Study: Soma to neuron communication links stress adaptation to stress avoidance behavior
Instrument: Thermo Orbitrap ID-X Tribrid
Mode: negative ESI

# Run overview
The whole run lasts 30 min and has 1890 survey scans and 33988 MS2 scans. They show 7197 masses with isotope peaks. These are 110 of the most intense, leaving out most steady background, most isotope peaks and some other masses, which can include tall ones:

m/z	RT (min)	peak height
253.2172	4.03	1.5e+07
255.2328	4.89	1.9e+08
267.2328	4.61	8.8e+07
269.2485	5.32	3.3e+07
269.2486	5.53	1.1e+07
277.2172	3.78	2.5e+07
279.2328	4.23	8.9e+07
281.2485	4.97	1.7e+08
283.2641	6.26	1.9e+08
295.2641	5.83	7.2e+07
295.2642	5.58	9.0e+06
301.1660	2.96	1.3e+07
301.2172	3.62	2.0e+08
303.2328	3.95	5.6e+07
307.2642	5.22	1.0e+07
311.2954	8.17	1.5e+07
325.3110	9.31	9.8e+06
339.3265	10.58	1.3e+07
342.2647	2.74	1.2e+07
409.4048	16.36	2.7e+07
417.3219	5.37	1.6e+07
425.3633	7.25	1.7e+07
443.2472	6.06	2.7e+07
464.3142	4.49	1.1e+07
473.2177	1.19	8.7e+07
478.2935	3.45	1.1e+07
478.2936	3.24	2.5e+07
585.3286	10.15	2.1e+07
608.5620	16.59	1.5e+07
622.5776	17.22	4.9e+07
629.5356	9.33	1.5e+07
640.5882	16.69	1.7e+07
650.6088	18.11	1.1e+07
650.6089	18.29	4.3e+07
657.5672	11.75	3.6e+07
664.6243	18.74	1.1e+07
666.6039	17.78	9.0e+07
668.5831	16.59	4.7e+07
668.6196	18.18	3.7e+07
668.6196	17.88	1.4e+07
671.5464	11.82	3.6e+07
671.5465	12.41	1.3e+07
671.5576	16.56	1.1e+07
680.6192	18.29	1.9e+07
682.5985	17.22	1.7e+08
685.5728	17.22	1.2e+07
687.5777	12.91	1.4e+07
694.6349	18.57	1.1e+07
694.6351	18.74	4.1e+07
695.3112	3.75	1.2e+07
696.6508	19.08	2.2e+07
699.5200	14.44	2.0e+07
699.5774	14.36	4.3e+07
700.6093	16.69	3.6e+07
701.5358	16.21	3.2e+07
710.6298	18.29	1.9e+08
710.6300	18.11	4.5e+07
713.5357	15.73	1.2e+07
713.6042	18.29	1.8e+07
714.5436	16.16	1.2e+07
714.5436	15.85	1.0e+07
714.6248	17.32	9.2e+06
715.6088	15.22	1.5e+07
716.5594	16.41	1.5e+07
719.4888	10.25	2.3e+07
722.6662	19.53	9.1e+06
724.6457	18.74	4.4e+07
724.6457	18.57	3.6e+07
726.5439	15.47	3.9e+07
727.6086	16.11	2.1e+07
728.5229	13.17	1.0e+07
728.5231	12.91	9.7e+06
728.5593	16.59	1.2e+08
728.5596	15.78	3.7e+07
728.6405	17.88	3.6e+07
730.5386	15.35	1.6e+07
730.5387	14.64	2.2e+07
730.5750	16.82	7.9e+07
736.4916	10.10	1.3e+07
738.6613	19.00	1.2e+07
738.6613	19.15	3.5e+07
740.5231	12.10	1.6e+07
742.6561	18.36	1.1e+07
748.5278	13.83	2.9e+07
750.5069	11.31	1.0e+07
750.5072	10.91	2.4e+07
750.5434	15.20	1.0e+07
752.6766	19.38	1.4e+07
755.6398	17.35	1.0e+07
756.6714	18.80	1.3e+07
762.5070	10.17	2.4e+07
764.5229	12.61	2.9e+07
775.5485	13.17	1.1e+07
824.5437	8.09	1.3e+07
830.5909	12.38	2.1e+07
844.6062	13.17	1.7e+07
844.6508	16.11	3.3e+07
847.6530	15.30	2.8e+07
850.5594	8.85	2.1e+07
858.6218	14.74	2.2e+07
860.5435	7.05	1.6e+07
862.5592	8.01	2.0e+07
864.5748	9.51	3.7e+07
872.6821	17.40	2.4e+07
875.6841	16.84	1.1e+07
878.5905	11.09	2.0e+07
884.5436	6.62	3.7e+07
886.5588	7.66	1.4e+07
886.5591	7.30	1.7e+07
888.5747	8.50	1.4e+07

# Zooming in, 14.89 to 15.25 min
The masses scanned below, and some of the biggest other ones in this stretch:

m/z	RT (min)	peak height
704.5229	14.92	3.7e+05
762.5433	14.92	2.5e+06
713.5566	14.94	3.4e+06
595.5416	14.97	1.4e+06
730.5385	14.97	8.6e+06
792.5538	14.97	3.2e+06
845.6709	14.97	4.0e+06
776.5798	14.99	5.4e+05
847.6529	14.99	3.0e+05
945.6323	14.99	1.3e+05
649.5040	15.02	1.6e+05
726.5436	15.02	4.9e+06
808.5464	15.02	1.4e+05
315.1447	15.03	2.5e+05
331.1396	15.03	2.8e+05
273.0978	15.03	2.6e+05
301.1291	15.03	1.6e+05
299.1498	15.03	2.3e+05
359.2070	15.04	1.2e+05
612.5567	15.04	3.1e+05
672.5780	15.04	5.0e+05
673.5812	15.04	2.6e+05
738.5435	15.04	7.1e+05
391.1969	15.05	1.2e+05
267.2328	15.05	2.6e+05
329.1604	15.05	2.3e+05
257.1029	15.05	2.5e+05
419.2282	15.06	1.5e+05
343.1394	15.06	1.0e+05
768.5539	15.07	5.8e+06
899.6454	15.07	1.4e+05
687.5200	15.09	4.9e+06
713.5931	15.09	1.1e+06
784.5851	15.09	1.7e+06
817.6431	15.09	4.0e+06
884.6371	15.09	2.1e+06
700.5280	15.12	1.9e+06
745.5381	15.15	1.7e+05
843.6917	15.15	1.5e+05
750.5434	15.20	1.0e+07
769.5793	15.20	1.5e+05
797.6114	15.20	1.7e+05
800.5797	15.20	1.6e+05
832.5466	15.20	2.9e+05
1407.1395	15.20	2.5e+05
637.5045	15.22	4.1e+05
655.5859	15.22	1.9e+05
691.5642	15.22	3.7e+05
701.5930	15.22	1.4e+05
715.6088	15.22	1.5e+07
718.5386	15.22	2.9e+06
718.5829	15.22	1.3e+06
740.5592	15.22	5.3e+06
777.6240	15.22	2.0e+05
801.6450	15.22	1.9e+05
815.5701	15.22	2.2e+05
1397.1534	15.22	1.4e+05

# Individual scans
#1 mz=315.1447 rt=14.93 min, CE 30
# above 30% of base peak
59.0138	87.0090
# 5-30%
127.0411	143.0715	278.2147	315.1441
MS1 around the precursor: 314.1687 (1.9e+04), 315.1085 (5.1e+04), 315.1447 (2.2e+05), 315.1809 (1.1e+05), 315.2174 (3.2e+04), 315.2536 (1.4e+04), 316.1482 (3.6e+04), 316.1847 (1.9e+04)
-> Best ion formula, uncertain: C15H23O7-. This scan alone may not settle the call. Estimated probability 0.84.
Assigned peaks: 315.1441: precursor; 143.0715: C7H11O3-; 87.0090: C3H3O3-; 59.0138: C2H3O2-

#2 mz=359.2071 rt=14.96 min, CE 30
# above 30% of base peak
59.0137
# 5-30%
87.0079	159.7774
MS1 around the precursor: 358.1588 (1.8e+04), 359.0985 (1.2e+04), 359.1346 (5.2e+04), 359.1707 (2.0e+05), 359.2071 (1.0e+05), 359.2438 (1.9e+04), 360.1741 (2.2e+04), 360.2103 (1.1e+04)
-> The ion is C18H31O7-. Estimated probability 0.96. The spectrum may be mixed.
Assigned peaks: 87.0079: C3H3O3-; 59.0137: C2H3O2-

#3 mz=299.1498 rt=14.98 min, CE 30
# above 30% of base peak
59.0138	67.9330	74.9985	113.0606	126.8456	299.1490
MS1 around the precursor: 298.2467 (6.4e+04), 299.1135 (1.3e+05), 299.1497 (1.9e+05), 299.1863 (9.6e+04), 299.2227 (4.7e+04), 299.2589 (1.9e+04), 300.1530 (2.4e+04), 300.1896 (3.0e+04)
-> Best ion formula, uncertain: C15H23O6-. This scan alone may not settle the call. The spectrum may be mixed.

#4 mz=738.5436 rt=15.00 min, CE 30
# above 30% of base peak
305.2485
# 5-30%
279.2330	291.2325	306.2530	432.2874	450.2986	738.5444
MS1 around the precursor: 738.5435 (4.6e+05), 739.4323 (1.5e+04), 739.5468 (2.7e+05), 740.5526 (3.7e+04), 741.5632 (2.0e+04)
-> Best ion formula, uncertain: C42H77NO7P-.
Assigned peaks: 738.5444: precursor; 450.2986: C22H45NO6P-; 432.2874: C22H43NO5P-; 305.2485: C20H33O2-; 291.2325: C19H31O2-; 279.2330: C18H31O2-

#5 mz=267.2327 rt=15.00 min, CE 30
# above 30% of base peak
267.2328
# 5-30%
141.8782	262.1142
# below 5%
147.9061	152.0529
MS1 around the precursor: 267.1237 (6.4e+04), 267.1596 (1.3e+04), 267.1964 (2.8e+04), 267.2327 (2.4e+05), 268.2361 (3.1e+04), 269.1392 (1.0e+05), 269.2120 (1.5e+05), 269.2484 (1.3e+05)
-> The ion is C17H31O2-. May be an in-source fragment.

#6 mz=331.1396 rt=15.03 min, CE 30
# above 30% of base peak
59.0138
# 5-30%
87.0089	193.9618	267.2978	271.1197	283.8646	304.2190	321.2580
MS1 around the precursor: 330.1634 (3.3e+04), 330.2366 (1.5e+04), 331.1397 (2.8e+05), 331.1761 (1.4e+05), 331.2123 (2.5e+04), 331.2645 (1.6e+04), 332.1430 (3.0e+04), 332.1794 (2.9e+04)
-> The ion is C15H23O8-. Estimated probability 0.99.
Assigned peaks: 87.0089: C3H3O3-; 59.0138: C2H3O2-

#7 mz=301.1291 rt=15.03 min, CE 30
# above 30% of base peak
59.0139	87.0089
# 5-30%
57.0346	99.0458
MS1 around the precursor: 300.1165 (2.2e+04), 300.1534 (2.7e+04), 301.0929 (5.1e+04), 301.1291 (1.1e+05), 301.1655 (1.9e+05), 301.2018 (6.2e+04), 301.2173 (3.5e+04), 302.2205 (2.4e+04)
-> Best ion formula, uncertain: C14H21O7-. Estimated probability 0.87. The spectrum may be mixed.
Assigned peaks: 99.0458: C5H7O2-; 87.0089: C3H3O3-; 59.0139: C2H3O2-; 57.0346: C3H5O-

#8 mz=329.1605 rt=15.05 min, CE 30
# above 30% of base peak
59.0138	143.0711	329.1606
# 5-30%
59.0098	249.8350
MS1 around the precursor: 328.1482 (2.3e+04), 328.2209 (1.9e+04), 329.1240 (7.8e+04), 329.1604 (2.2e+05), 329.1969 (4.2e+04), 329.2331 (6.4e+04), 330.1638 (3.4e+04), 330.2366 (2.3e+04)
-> Best ion formula, uncertain: C16H25O7-. This scan alone may not settle the call. Estimated probability 0.83.
Assigned peaks: 329.1606: precursor; 143.0711: C7H11O3-; 59.0138: C2H3O2-

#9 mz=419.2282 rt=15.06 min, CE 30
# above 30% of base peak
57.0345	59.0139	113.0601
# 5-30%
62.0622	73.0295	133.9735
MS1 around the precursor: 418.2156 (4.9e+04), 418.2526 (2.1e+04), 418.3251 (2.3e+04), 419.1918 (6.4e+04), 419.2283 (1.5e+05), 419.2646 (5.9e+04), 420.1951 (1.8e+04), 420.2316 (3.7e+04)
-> Best ion formula, uncertain: C20H35O9-. Estimated probability 0.81.
Assigned peaks: 113.0601: C6H9O2-; 73.0295: C3H5O2-; 59.0139: C2H3O2-; 57.0345: C3H5O-

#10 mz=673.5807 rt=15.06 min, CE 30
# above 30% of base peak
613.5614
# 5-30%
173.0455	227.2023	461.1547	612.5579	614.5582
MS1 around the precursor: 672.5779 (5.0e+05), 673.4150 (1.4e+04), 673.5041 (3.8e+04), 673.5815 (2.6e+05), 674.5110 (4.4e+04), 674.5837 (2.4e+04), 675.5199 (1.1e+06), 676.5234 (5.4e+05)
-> The ion is C39H78NO7-. The selected precursor is its M+1 isotope peak.

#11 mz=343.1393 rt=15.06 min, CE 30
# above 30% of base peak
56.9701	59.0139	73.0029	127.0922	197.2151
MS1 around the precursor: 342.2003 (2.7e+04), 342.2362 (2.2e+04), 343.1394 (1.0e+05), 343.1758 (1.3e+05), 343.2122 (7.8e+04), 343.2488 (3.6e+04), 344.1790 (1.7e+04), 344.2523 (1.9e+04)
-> The ion is C16H23O8-. This scan alone may not settle the call. The spectrum may be mixed.

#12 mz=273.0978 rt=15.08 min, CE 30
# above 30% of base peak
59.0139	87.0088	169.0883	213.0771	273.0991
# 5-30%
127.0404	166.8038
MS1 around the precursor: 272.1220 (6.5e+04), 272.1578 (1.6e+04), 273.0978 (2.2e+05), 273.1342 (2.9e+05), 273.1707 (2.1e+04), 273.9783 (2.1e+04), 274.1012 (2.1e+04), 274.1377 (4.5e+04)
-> The ion is C12H17O7-. Estimated probability 0.99.
Assigned peaks: 273.0991: precursor; 213.0771: C10H13O5- (C2H4O2 lost); 127.0404: C6H7O3-; 87.0088: C3H3O3-; 59.0139: C2H3O2-

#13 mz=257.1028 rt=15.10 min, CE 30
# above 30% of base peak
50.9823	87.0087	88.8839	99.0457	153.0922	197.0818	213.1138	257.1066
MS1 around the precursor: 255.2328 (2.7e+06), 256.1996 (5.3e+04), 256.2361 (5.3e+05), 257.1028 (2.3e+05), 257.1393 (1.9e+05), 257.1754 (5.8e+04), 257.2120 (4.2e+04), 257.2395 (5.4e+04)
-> The ion is C12H17O6-. Estimated probability 0.95.
Assigned peaks: 213.1138: C11H17O4- (CO2 lost); 197.0818: C10H13O4- (C2H4O2 lost); 153.0922: C9H13O2-; 99.0457: C5H7O2-; 87.0087: C3H3O3-

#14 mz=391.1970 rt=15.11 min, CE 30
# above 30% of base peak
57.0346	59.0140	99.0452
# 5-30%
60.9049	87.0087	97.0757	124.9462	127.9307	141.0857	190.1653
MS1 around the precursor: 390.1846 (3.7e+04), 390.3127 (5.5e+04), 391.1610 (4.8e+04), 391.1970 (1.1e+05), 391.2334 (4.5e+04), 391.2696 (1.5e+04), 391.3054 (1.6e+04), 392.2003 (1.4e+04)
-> The ion is C18H31O9-. This scan alone may not settle the call. Estimated probability 0.93. The spectrum may be mixed.
Assigned peaks: 99.0452: C5H7O2-; 87.0087: C3H3O3-; 59.0140: C2H3O2-; 57.0346: C3H5O-

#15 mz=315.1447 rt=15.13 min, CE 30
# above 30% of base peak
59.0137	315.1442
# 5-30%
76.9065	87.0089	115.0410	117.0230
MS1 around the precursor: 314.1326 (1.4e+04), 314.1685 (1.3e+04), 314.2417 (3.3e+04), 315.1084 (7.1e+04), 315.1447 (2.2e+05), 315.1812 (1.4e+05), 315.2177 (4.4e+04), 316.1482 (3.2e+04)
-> Best ion formula, uncertain: C15H23O7-. Estimated probability 0.74. The spectrum may be mixed.
Assigned peaks: 315.1442: precursor; 115.0410: C5H7O3-; 87.0089: C3H3O3-; 59.0137: C2H3O2-

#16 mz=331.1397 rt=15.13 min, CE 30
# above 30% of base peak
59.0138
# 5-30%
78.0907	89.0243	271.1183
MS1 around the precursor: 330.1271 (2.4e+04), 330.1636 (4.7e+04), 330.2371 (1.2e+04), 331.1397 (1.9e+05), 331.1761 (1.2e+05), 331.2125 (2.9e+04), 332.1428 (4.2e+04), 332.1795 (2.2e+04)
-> The ion is C15H23O8-. Estimated probability 0.94.
Assigned peaks: 271.1183: C13H19O6- (C2H4O2 lost); 89.0243: C3H5O3-; 59.0138: C2H3O2-

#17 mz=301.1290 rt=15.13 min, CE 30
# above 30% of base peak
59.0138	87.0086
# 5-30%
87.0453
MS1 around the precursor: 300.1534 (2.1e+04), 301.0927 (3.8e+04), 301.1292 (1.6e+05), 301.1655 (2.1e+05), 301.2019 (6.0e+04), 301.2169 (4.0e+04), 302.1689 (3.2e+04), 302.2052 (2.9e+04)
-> Best ion formula, uncertain: C14H21O7-. Estimated probability 0.87. The spectrum may be mixed.
Assigned peaks: 87.0453: C4H7O2-; 87.0086: C3H3O3-; 59.0138: C2H3O2-

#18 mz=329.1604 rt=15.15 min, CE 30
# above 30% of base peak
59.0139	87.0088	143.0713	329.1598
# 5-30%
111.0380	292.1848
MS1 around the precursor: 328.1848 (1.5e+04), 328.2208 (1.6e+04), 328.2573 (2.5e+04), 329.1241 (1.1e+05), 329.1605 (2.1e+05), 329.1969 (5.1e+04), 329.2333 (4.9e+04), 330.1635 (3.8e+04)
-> Best ion formula, uncertain: C16H25O7-. Estimated probability 0.72. The spectrum may be mixed.
Assigned peaks: 329.1598: precursor; 143.0713: C7H11O3-; 87.0088: C3H3O3-; 59.0139: C2H3O2-

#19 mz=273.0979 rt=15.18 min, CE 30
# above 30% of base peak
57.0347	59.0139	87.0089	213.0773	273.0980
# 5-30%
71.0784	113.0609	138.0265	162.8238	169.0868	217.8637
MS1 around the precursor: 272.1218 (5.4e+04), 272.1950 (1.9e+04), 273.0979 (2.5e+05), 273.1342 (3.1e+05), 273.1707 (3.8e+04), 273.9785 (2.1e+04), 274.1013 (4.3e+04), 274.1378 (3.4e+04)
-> The ion is C12H17O7-. Estimated probability 0.99.
Assigned peaks: 273.0980: precursor; 213.0773: C10H13O5- (C2H4O2 lost); 169.0868: C9H13O3-; 113.0609: C6H9O2-; 87.0089: C3H3O3-; 59.0139: C2H3O2-; 57.0347: C3H5O-

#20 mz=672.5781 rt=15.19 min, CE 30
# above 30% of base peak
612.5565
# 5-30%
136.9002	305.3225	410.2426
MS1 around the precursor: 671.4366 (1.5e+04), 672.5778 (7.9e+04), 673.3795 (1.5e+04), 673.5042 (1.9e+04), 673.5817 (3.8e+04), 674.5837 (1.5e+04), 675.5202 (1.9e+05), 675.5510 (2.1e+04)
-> The ion is C39H78NO7-. Estimated probability 0.92.
Assigned peaks: 612.5565: C37H74NO5- (C2H4O2 lost)

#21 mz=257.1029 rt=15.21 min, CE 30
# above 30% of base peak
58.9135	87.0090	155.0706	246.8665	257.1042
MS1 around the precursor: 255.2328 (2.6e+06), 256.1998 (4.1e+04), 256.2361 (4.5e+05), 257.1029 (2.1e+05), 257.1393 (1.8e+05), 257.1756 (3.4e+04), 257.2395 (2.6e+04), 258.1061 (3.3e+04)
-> Best ion formula, uncertain: C12H17O6-. Estimated probability 0.64. The spectrum may be mixed.
Assigned peaks: 257.1042: precursor; 155.0706: C8H11O3-; 87.0090: C3H3O3-

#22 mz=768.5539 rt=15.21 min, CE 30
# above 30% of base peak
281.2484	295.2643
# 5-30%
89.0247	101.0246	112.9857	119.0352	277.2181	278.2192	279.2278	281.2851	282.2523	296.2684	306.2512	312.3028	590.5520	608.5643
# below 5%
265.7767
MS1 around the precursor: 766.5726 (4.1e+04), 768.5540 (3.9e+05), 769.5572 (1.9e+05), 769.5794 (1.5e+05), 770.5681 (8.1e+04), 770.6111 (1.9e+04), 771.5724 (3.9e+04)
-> Probably PE 38:3, C43H80NO8P, as [M-H]-. Estimated probability 0.74.
Assigned peaks: 590.5520: C38H72NO3-; 295.2643: C19H35O2-; 281.2851: C19H37O-; 281.2484: C18H33O2-; 277.2181: C18H29O2-; 119.0352: C4H7O4-; 101.0246: C4H5O3-; 89.0247: C3H5O3-

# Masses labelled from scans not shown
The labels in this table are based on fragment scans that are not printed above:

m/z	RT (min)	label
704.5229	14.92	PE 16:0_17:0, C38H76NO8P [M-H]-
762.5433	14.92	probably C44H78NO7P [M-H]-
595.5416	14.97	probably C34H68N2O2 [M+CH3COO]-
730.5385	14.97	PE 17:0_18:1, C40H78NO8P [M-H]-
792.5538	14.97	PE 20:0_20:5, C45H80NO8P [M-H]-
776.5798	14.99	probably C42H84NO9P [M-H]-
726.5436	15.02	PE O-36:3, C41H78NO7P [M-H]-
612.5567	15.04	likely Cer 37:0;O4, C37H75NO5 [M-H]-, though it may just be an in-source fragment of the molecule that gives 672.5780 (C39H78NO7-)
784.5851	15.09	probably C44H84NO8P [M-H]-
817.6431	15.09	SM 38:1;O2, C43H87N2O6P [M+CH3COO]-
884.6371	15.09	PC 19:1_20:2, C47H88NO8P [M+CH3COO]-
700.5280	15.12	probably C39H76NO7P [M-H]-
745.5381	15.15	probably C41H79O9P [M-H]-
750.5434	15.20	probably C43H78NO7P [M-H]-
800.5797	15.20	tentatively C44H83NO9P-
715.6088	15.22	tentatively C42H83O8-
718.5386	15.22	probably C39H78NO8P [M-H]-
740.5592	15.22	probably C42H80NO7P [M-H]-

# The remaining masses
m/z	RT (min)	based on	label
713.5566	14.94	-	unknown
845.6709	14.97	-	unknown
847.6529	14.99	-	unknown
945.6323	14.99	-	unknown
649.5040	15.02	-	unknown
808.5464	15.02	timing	probably [M-H+CH3COONa]- of the molecule that gives 726.5436 (PE O-36:3)
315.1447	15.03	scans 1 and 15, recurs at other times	tentatively C15H23O7- (perhaps background, or a peak's tail)
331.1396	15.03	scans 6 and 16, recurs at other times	C15H23O8- (perhaps background, or a peak's tail)
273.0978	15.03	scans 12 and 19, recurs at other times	C12H17O7- (perhaps background, or a peak's tail)
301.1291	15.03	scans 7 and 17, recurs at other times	tentatively C14H21O7- (the spectrum may be mixed) (perhaps background, or a peak's tail)
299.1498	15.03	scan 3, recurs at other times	tentatively C15H23O6- (the spectrum may be mixed) (perhaps background, or a peak's tail)
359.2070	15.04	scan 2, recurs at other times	C18H31O7- (the spectrum may be mixed) (perhaps background, or a peak's tail)
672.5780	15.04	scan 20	C39H78NO7-
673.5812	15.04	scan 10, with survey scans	probably an isotope peak of 672.5780
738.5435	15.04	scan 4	tentatively C42H77NO7P-
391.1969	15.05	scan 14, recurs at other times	probably C18H31O9- (the spectrum may be mixed) (perhaps background, or a peak's tail)
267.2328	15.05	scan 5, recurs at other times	probably C17H31O2- (perhaps background, or a peak's tail)
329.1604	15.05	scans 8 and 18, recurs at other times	tentatively C16H25O7- (perhaps background, or a peak's tail)
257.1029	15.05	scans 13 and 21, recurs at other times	C12H17O6- (perhaps background, or a peak's tail)
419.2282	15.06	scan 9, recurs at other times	tentatively C20H35O9- (perhaps background, or a peak's tail)
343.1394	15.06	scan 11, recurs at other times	probably C16H23O8- (the spectrum may be mixed) (perhaps background, or a peak's tail)
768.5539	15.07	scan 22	likely PE 38:3, C43H80NO8P [M-H]-
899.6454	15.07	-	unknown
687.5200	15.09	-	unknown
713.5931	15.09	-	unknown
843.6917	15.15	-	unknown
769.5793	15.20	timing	probably [M+CF3COO]- of the molecule that gives 715.6088 (tentatively C40H80O6)
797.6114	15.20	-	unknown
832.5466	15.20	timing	probably [M-H+CH3COONa]- of the molecule that gives 750.5434 (C43H78NO7P)
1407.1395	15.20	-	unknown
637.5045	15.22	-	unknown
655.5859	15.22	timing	probably [M-H]- of the molecule that gives 715.6088 (tentatively C40H80O6)
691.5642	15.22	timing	probably [M+Cl]- of the molecule that gives 715.6088 (tentatively C40H80O6)
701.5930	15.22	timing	probably [M+HCOO]- of the molecule that gives 715.6088 (tentatively C40H80O6)
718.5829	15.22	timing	probably [M+NO3]- of the molecule that gives 715.6088 (tentatively C40H80O6)
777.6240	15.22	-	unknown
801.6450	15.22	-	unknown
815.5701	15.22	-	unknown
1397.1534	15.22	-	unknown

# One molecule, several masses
- At 15.02 min, 2 masses probably come from one molecule, PE O-36:3 (C41H78NO7P): 726.5436 [M-H]- and 808.5464 [M-H+CH3COONa]-.
- At 15.20 min, 2 masses probably come from one molecule, C43H78NO7P: 750.5434 [M-H]- and 832.5466 [M-H+CH3COONa]-.
- At 15.22 min, 6 masses probably come from one molecule, C40H80O6: 715.6088 [M+CH3COO]-, 655.5859 [M-H]-, 701.5930 [M+HCOO]-, 691.5642 [M+Cl]-, 718.5829 [M+NO3]- and 769.5793 [M+CF3COO]-.